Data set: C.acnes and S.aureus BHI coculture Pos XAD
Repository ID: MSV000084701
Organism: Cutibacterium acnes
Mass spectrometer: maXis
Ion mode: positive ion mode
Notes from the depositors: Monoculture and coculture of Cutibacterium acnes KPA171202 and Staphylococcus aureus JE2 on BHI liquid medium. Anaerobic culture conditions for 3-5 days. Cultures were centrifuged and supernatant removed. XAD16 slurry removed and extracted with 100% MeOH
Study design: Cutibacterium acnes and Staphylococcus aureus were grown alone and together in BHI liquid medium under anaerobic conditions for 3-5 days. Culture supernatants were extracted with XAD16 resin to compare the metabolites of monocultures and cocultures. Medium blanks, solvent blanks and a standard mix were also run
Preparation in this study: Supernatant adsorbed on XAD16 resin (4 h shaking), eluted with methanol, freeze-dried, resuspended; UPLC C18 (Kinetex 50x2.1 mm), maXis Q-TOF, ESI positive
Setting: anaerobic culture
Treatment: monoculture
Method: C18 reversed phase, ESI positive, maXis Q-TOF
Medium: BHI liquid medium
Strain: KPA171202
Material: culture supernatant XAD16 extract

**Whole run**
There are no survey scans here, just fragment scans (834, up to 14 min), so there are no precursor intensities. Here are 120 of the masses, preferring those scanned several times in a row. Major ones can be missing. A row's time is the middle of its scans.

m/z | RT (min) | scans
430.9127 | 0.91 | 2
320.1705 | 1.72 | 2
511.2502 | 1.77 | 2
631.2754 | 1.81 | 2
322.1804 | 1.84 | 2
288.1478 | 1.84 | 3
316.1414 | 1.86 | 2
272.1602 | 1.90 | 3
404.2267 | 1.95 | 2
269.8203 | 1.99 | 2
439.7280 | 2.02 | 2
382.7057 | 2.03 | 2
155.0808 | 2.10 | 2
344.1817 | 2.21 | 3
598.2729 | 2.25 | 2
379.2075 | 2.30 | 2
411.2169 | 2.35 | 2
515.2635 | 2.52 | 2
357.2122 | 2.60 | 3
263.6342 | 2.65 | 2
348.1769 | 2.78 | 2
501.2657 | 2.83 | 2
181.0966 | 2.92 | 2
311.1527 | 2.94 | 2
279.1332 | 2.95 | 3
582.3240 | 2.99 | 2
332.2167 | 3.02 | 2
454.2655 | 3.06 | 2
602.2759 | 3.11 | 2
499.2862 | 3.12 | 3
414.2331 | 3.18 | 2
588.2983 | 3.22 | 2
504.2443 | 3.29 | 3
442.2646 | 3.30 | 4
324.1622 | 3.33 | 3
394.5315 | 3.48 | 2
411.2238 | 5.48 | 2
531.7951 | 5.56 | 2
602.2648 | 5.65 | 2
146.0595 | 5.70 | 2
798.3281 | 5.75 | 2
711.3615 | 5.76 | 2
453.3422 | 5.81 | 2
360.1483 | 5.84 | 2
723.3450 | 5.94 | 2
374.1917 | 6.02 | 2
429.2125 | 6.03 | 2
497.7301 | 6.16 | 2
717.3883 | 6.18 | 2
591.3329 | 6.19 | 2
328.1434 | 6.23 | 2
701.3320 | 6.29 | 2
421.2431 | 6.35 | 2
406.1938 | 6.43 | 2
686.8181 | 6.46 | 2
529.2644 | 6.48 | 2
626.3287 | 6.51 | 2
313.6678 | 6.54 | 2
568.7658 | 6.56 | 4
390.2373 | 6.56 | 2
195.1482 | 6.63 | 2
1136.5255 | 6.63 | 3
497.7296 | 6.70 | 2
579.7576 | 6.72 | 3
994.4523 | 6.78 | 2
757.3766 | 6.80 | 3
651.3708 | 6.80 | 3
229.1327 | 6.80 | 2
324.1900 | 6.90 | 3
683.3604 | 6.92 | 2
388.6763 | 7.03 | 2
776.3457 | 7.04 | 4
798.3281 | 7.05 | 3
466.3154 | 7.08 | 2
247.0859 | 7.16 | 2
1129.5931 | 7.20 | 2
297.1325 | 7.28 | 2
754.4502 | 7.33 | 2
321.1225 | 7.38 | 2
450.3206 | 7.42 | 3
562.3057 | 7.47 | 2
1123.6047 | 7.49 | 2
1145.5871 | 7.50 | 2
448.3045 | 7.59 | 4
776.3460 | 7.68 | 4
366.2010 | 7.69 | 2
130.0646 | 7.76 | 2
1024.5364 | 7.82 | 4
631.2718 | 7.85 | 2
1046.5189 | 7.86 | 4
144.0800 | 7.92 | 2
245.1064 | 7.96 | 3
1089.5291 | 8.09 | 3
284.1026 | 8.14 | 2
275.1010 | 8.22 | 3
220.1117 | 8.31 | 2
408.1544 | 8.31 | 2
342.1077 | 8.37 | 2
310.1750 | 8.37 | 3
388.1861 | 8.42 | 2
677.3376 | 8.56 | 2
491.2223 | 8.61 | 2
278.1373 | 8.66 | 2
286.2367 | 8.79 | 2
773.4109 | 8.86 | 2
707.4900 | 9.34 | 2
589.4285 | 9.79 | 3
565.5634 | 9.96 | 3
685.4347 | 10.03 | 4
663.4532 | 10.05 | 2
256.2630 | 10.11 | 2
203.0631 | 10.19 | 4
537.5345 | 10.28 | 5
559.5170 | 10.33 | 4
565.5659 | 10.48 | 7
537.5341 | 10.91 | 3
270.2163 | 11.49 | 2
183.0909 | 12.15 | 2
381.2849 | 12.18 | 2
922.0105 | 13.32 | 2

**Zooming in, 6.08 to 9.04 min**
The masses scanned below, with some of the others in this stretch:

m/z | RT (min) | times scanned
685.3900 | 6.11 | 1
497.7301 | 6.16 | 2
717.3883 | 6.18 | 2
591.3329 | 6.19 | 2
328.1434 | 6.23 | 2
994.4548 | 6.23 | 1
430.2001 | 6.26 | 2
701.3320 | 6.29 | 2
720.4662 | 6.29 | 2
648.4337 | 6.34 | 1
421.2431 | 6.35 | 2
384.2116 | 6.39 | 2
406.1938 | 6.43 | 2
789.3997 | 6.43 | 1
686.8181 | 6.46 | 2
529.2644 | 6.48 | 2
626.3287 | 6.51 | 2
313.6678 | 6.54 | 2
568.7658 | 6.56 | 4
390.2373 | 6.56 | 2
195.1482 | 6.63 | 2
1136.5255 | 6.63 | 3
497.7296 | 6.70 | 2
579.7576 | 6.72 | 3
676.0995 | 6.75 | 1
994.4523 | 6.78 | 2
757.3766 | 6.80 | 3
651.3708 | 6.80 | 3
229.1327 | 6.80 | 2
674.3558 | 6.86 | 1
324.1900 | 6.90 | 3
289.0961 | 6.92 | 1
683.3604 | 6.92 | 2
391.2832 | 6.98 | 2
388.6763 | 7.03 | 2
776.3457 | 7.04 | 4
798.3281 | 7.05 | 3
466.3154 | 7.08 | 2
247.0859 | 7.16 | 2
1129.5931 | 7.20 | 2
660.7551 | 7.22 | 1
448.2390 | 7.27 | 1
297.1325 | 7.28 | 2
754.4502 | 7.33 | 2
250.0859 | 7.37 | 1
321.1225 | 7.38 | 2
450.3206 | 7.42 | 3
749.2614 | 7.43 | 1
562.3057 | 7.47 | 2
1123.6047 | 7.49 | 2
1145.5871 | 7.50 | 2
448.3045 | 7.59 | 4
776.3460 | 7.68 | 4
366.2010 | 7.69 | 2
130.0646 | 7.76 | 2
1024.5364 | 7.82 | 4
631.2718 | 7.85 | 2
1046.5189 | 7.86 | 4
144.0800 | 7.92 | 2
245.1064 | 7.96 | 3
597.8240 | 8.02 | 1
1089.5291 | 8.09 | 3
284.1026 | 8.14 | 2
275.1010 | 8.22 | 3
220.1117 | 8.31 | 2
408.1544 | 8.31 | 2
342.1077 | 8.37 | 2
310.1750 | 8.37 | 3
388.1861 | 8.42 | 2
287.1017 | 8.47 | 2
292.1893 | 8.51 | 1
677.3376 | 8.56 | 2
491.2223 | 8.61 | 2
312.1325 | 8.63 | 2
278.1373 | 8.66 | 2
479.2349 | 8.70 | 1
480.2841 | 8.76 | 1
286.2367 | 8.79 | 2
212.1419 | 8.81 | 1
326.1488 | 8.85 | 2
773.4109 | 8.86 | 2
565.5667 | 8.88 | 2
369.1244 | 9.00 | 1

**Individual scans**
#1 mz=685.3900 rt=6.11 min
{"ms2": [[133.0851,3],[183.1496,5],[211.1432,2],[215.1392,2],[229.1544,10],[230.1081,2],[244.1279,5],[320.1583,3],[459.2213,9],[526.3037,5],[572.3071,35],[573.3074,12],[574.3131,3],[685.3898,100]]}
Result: C33H54N6NaO8+; most likely C33H54N6O8 as [M+Na]+. No structure assigned. Class: Polypeptides. This ion alone may not settle the call.
Peak formulas, by exact mass: 211.1432 C11H19N2O2+; 215.1392 C13H20NaO+; 244.1279 C10H18N3O4+; 320.1583 C16H22N3O4+; 459.2213 C23H31N4O6+; 685.3898 C33H54N6NaO8+ precursor

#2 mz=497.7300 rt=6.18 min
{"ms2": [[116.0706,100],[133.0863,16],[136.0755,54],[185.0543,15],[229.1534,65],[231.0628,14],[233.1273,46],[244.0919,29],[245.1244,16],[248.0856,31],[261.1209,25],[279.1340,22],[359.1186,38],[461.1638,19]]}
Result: By mass alone: 136.0755 C8H10NO+, 116.0706 C5H10NO2+. Possible markers: 136.0755 (tyrosine immonium).

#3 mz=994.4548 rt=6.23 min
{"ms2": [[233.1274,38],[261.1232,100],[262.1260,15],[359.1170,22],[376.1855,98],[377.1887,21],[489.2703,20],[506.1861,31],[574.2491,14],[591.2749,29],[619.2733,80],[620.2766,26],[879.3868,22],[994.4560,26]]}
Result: Tentative composition C47H64N9O15+.
Peak formulas, by exact mass: 233.1274 C13H17N2O2+; 261.1232 C14H17N2O3+; 994.4560 C47H64N9O15+ precursor

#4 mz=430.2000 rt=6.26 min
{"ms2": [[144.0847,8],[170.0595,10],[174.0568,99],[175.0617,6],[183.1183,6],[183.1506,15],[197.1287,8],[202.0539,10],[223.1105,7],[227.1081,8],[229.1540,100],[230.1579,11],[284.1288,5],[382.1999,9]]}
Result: C19H32N3O6S+; most likely C19H31N3O6S as [M+H]+. No structure assigned. Class: Carboxylic acids and derivatives.
Peak formulas, by exact mass: 170.0595 C11H8NO+; 174.0568 C7H12NO2S+; 183.1183 C11H19S+; 227.1081 C12H19O2S+; 229.1540 C11H21N2O3+; 284.1288 C14H22NO3S+

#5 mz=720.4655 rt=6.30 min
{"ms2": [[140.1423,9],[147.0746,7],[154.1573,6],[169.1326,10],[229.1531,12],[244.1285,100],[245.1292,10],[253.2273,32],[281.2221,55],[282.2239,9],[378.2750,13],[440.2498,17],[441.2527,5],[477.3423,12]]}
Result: By mass alone: 169.1326 C9H17N2O+, 140.1423 C9H18N+.

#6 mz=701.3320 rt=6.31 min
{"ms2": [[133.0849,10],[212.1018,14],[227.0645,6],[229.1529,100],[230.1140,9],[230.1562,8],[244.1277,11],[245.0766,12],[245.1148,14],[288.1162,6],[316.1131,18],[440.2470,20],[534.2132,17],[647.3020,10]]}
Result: Ranked ion formulas (unconfirmed): C37H48F3N4O4S+, score 0.37.

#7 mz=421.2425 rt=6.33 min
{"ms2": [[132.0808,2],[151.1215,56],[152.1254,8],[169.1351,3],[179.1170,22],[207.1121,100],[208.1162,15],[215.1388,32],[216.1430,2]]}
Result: C21H33N4O5+; most likely C21H32N4O5 as [M+H]+. No structure assigned. Class: Carboxylic acids and derivatives.
Peak formulas, by exact mass: 151.1215 C9H15N2+; 179.1170 C10H15N2O+; 207.1121 C11H15N2O2+; 215.1388 C10H19N2O3+

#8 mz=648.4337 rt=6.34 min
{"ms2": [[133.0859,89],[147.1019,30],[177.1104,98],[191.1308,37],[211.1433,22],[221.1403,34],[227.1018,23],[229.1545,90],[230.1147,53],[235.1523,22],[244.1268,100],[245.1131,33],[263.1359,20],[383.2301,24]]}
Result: By mass alone: 133.0859 C6H13O3+. Possible markers: 133.0859 (polyethylene glycol unit).

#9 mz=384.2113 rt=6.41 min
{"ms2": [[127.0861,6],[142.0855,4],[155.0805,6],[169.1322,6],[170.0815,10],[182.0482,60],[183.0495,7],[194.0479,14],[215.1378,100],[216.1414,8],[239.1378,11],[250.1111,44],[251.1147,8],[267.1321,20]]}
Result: Tentative composition C18H30N3O6+. A better scan would help confirm this.
Peak formulas, by exact mass: 127.0861 C6H11N2O+; 142.0855 C7H12NO2+; 155.0805 C7H11N2O2+; 169.1322 C9H17N2O+; 215.1378 C10H19N2O3+; 239.1378 C12H19N2O3+; 267.1321 C13H19N2O4+

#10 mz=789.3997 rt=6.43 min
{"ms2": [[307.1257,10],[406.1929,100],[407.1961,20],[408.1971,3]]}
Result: Tentative composition C36H58N6NaO12+.

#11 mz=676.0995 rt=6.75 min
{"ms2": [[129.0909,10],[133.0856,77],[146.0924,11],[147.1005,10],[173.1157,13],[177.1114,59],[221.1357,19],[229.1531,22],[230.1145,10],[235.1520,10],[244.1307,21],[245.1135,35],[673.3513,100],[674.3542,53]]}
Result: By mass alone: 133.0856 C6H13O3+, 129.0909 C7H13O2+. Possible markers: 133.0856 (polyethylene glycol unit).

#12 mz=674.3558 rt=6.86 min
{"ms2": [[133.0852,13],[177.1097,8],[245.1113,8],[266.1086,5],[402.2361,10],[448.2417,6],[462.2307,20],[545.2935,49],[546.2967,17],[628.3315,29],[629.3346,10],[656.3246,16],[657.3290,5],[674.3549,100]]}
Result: Tentative composition C31H50N6NaO9+. The selected precursor is its M+1 isotope peak.

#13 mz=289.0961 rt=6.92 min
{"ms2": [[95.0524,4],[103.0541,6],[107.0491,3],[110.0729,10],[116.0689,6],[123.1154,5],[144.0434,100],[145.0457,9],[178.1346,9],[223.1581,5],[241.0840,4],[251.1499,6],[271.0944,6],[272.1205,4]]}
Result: C18H13N2O2+; most likely C18H12N2O2 as [M+H]+. No structure assigned.
Peak formulas, by exact mass: 103.0541 C8H7+; 144.0434 C9H6NO+
Candidates for C18H12N2O2 [M+H]+, with the chance of each: 1,2-Bis(1H-indol-3-yl)ethane-1,2-dione, O=C(C(=O)c1c[nH]c2ccccc12)c1c[nH]c2ccccc12: 0.15; not listed: 0.85

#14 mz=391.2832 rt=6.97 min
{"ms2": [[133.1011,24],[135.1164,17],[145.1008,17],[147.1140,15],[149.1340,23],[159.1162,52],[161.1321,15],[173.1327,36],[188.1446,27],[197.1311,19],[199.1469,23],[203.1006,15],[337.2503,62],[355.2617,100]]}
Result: The ion is C24H39O4+. Class: Steroids and steroid derivatives.
Peak formulas, by exact mass: 133.1011 C10H13+; 135.1164 C10H15+; 145.1008 C11H13+; 159.1162 C12H15+; 161.1321 C12H17+; 197.1311 C15H17+; 199.1469 C15H19+; 337.2503 C24H33O+; 355.2617 C24H35O2+

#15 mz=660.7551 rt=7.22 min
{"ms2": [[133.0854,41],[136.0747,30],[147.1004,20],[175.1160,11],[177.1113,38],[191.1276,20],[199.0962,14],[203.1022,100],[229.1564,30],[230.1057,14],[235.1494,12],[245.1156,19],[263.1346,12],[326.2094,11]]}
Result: By mass alone: 133.0854 C6H13O3+. Possible markers: 133.0854 (polyethylene glycol unit).

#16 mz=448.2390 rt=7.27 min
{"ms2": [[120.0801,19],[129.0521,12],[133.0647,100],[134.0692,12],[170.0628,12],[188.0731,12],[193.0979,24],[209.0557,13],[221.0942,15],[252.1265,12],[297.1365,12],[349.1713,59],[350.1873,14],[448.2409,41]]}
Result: Tentative composition C21H35N3NaO6+. This ion alone may not settle the call.
Peak formulas, by exact mass: 120.0801 C8H10N+; 129.0521 C4H10NaO3+; 133.0647 C9H9O+; 221.0942 C16H13O+; 349.1713 C16H26N2NaO5+; 448.2409 C21H35N3NaO6+ precursor

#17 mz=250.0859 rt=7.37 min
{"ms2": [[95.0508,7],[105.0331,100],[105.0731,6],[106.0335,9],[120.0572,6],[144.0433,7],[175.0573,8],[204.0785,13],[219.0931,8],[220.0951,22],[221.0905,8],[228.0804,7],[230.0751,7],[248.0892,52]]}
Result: The ion is C16H12NO2+.
Peak formulas, by exact mass: 105.0331 C7H5O+; 144.0433 C9H6NO+

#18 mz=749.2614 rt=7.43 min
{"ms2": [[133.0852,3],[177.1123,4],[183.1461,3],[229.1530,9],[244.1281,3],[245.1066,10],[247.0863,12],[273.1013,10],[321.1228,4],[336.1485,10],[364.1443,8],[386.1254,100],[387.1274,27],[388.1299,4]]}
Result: C48H34N6NaO2+; most likely C24H17N3O as [2M+Na]+. No structure assigned. Class: Indoles and derivatives. This ion alone may not settle the call.
Peak formulas, by exact mass: 245.1066 C17H13N2+; 247.0863 C16H11N2O+; 273.1013 C18H13N2O+; 321.1228 C22H18NaO+; 336.1485 C23H18N3+

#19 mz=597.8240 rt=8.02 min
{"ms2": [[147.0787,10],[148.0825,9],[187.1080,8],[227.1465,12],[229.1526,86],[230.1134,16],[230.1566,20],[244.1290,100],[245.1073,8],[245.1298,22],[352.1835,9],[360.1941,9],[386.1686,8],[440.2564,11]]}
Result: Unassigned.

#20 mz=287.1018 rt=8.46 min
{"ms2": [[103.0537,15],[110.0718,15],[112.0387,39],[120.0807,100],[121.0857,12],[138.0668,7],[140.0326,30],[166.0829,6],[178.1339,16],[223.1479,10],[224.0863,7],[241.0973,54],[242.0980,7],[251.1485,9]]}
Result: By mass alone: 120.0807 C8H10N+, 112.0387 C5H6NO2+, 103.0537 C8H7+. Possible markers: 120.0807 (phenylalanine immonium).

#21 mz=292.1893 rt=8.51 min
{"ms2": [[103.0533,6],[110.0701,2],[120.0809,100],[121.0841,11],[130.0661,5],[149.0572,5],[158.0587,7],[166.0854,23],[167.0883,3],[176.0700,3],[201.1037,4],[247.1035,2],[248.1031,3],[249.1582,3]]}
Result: Neutral formula C17H25NO3 ([M+H]+); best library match Phe-C8:0, SMILES CCCCCCCC(=O)NC(Cc1ccccc1)C(=O)O.
Peak formulas, by exact mass: 103.0533 C8H7+; 120.0809 C8H10N+ phenylalanine immonium; 166.0854 C9H12NO2+ from *NC(Cc1ccccc1)C(=O)O

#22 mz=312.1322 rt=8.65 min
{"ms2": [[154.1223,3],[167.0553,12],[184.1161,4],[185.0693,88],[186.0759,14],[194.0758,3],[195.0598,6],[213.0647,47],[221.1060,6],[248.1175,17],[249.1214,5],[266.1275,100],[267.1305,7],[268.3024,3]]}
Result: [M+H]+ of C17H17N3O3; best candidate, uncertain: CC(C)C(NC(=O)c1cc2c(cn1)[nH]c1ccccc12)C(=O)O.
Peak formulas, by exact mass: 185.0693 C11H9N2O+; 213.0647 C12H9N2O2+; 221.1060 C15H13N2+; 248.1175 C16H14N3+; 266.1275 C16H16N3O+
Candidates for C17H17N3O3 [M+H]+, with the chance of each: CC(C)C(NC(=O)c1cc2c(cn1)[nH]c1ccccc12)C(=O)O: 0.56; CC(C)C(NC(=O)c1nccc2c1[nH]c1ccccc12)C(=O)O (in silico): 0.05; not listed: 0.39

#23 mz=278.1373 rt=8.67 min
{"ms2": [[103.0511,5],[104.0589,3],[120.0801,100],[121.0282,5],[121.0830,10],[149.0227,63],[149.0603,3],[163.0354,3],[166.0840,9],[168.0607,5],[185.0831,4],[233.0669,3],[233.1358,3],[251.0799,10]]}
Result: C15H20NO4+; most likely C15H19NO4 as [M+H]+. No structure assigned. Class: Carboxylic acids and derivatives. A better scan would help confirm this.
Peak formulas, by exact mass: 120.0801 C8H10N+; 121.0282 C7H5O2+; 149.0227 C8H5O3+

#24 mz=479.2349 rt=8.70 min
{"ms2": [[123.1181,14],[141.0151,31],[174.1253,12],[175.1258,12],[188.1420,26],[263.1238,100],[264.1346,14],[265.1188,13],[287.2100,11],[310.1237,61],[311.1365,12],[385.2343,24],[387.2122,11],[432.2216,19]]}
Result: C22H36N2NaO8+; most likely C22H36N2O8 as [M+Na]+. No structure assigned. A better scan would help confirm this.
Peak formulas, by exact mass: 141.0151 C4H6NaO4+; 174.1253 C10H17NNa+; 188.1420 C13H18N+; 263.1238 C13H20NaO4+; 264.1346 C15H20O4+•; 287.2100 C18H27N2O+; 310.1237 C13H21NNaO6+; 432.2216 C21H33N2NaO6+•

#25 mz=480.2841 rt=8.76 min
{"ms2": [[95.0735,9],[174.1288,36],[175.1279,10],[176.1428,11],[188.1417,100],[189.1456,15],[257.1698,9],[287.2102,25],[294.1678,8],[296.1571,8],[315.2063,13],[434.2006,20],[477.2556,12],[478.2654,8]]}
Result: C28H38N3O4+; most likely C28H37N3O4 as [M+H]+. No structure assigned.
Peak formulas, by exact mass: 176.1428 C12H18N+; 188.1417 C13H18N+; 287.2102 C18H27N2O+; 294.1678 C16H24NO4+; 315.2063 C19H27N2O2+
Candidates for C28H37N3O4 [M+H]+, with the chance of each: COc1ccc(N2CC(C(=O)N3CCCC4=CC5CC(CN6CCCCC56)C43)CC2=O)c(OC)c1: 0.09; CC1CN(C(C)CO)C(=O)c2cc(C34CCCCC3O4)cnc2OC1CN(C)Cc1ccccc1 (in silico): 0.05; not listed: 0.86

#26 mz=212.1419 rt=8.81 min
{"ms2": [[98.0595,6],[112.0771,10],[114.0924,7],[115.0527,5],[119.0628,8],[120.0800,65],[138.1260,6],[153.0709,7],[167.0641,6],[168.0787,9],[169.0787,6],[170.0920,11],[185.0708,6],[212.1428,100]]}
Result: C15H18N+; most likely C15H17N as [M+H]+. No structure assigned. A better scan would help confirm this.
Peak formulas, by exact mass: 115.0527 C9H7+; 120.0800 C8H10N+; 212.1428 C15H18N+ precursor
Candidates for C15H17N [M+H]+, with the chance of each: dibemethine, CN(Cc1ccccc1)Cc1ccccc1: 0.09; N-phenyl-4-propan-2-ylaniline, CC(C)c1ccc(Nc2ccccc2)cc1: 0.05; not listed: 0.86

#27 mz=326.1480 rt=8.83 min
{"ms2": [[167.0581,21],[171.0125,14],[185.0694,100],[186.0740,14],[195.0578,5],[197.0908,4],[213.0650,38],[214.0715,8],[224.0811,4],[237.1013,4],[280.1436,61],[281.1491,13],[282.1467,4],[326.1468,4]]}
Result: Tentatively CC(C)CC(NC(=O)c1cc2c(cn1)[nH]c1ccccc12)C(=O)O or a related isomer (C18H19N3O3, [M+H]+). Class: Carboxylic acids and derivatives.
Peak formulas, by exact mass: 185.0694 C11H9N2O+; 213.0650 C12H9N2O2+; 280.1436 C17H18N3O+; 326.1468 C18H20N3O3+ precursor

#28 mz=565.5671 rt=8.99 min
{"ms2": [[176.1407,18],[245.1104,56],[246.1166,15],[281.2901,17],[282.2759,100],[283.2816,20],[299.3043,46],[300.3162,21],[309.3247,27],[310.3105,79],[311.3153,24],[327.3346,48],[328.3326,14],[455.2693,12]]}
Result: Tentative composition C36H73N2O2+. A better scan would help confirm this.

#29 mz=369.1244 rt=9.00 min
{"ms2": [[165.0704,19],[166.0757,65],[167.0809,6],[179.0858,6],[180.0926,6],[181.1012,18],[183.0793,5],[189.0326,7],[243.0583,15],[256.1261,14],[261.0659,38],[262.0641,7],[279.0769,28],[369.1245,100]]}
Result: The ion is C21H22O4P+. A better scan would help confirm this.

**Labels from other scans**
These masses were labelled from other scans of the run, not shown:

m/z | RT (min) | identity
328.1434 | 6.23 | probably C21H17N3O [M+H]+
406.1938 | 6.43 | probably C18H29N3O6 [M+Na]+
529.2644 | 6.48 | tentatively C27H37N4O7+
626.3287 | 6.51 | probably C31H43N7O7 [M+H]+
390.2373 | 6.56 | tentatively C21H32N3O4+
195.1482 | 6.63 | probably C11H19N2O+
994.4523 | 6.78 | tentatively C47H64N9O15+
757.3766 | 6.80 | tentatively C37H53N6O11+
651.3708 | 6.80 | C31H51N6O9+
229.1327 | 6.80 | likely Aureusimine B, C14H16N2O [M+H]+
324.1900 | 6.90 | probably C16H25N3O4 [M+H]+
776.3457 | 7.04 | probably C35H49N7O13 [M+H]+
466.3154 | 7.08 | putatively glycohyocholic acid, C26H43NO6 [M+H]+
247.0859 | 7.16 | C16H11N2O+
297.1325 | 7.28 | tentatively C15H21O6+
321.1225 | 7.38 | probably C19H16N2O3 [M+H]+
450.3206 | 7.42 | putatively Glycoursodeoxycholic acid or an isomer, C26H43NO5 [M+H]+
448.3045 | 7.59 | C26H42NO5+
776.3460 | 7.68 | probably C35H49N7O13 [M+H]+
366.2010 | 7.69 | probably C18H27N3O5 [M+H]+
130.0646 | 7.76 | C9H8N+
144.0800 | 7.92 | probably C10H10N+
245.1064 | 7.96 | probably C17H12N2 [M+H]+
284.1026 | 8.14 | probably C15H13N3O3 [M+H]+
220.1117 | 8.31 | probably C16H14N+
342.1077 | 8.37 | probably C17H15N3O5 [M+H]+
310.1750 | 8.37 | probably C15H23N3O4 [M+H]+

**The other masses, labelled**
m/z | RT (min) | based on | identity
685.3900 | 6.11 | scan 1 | probably C33H54N6O8 [M+Na]+
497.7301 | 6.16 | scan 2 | unknown
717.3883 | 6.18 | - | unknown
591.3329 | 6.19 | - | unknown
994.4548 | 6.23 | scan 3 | tentatively C47H64N9O15+
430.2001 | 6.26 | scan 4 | probably C19H31N3O6S [M+H]+
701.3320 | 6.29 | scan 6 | unknown
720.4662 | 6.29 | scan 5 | unknown
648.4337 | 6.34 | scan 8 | unknown
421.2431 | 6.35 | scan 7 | probably C21H32N4O5 [M+H]+
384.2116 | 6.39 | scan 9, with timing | probably [M+H]+ of the molecule that gives 406.1938 (C18H29N3O6)
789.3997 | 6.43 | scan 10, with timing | probably [2M+Na]+ of the molecule that gives 406.1938 (C18H29N3O6)
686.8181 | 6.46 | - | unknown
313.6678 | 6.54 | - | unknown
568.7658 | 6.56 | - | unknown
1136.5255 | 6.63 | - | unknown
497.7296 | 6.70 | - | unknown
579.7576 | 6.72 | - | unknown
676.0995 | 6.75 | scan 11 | unknown
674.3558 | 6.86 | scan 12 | perhaps an isotope peak of C31H50N6NaO9+
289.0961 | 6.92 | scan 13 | probably C18H12N2O2 [M+H]+
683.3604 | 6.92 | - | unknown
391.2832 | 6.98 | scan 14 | C24H39O4+
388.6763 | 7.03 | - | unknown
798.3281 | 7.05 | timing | probably [M+Na]+ of the molecule that gives 776.3457 (C35H49N7O13)
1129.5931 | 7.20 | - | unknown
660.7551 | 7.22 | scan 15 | unknown
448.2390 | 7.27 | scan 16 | tentatively C21H35N3NaO6+
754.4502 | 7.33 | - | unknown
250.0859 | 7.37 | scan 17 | C16H12NO2+
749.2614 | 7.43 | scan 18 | probably C24H17N3O [2M+Na]+
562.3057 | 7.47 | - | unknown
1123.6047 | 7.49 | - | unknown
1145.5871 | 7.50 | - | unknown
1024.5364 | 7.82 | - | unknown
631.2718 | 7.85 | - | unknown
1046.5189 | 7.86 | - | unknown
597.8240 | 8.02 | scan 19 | unknown
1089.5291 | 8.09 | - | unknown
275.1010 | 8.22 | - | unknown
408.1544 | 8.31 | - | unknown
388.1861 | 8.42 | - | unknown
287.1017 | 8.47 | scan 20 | unknown
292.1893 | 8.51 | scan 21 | putatively Phe-C8:0, C17H25NO3 [M+H]+
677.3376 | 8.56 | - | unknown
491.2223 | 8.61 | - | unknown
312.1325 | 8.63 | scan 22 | tentatively CC(C)C(NC(=O)c1cc2c(cn1)[nH]c1ccccc12)C(=O)O, C17H17N3O3 [M+H]+
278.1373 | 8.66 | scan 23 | probably C15H19NO4 [M+H]+
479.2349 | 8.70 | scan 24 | probably C22H36N2O8 [M+Na]+
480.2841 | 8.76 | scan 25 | probably C28H37N3O4 [M+H]+
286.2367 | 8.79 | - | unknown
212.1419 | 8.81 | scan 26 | probably C15H17N [M+H]+
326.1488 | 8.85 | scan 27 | tentatively CC(C)CC(NC(=O)c1cc2c(cn1)[nH]c1ccccc12)C(=O)O or an isomer, C18H19N3O3 [M+H]+
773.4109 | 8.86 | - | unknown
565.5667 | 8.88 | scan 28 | tentatively C36H73N2O2+
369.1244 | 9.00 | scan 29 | probably C21H22O4P+

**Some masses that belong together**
- At 6.43 min, 3 masses probably come from one molecule, C18H29N3O6: 406.1938 [M+Na]+, 384.2116 [M+H]+ and 789.3997 [2M+Na]+.
- At 7.04 min, 2 masses probably come from one molecule, C35H49N7O13: 776.3457 [M+H]+ and 798.3281 [M+Na]+.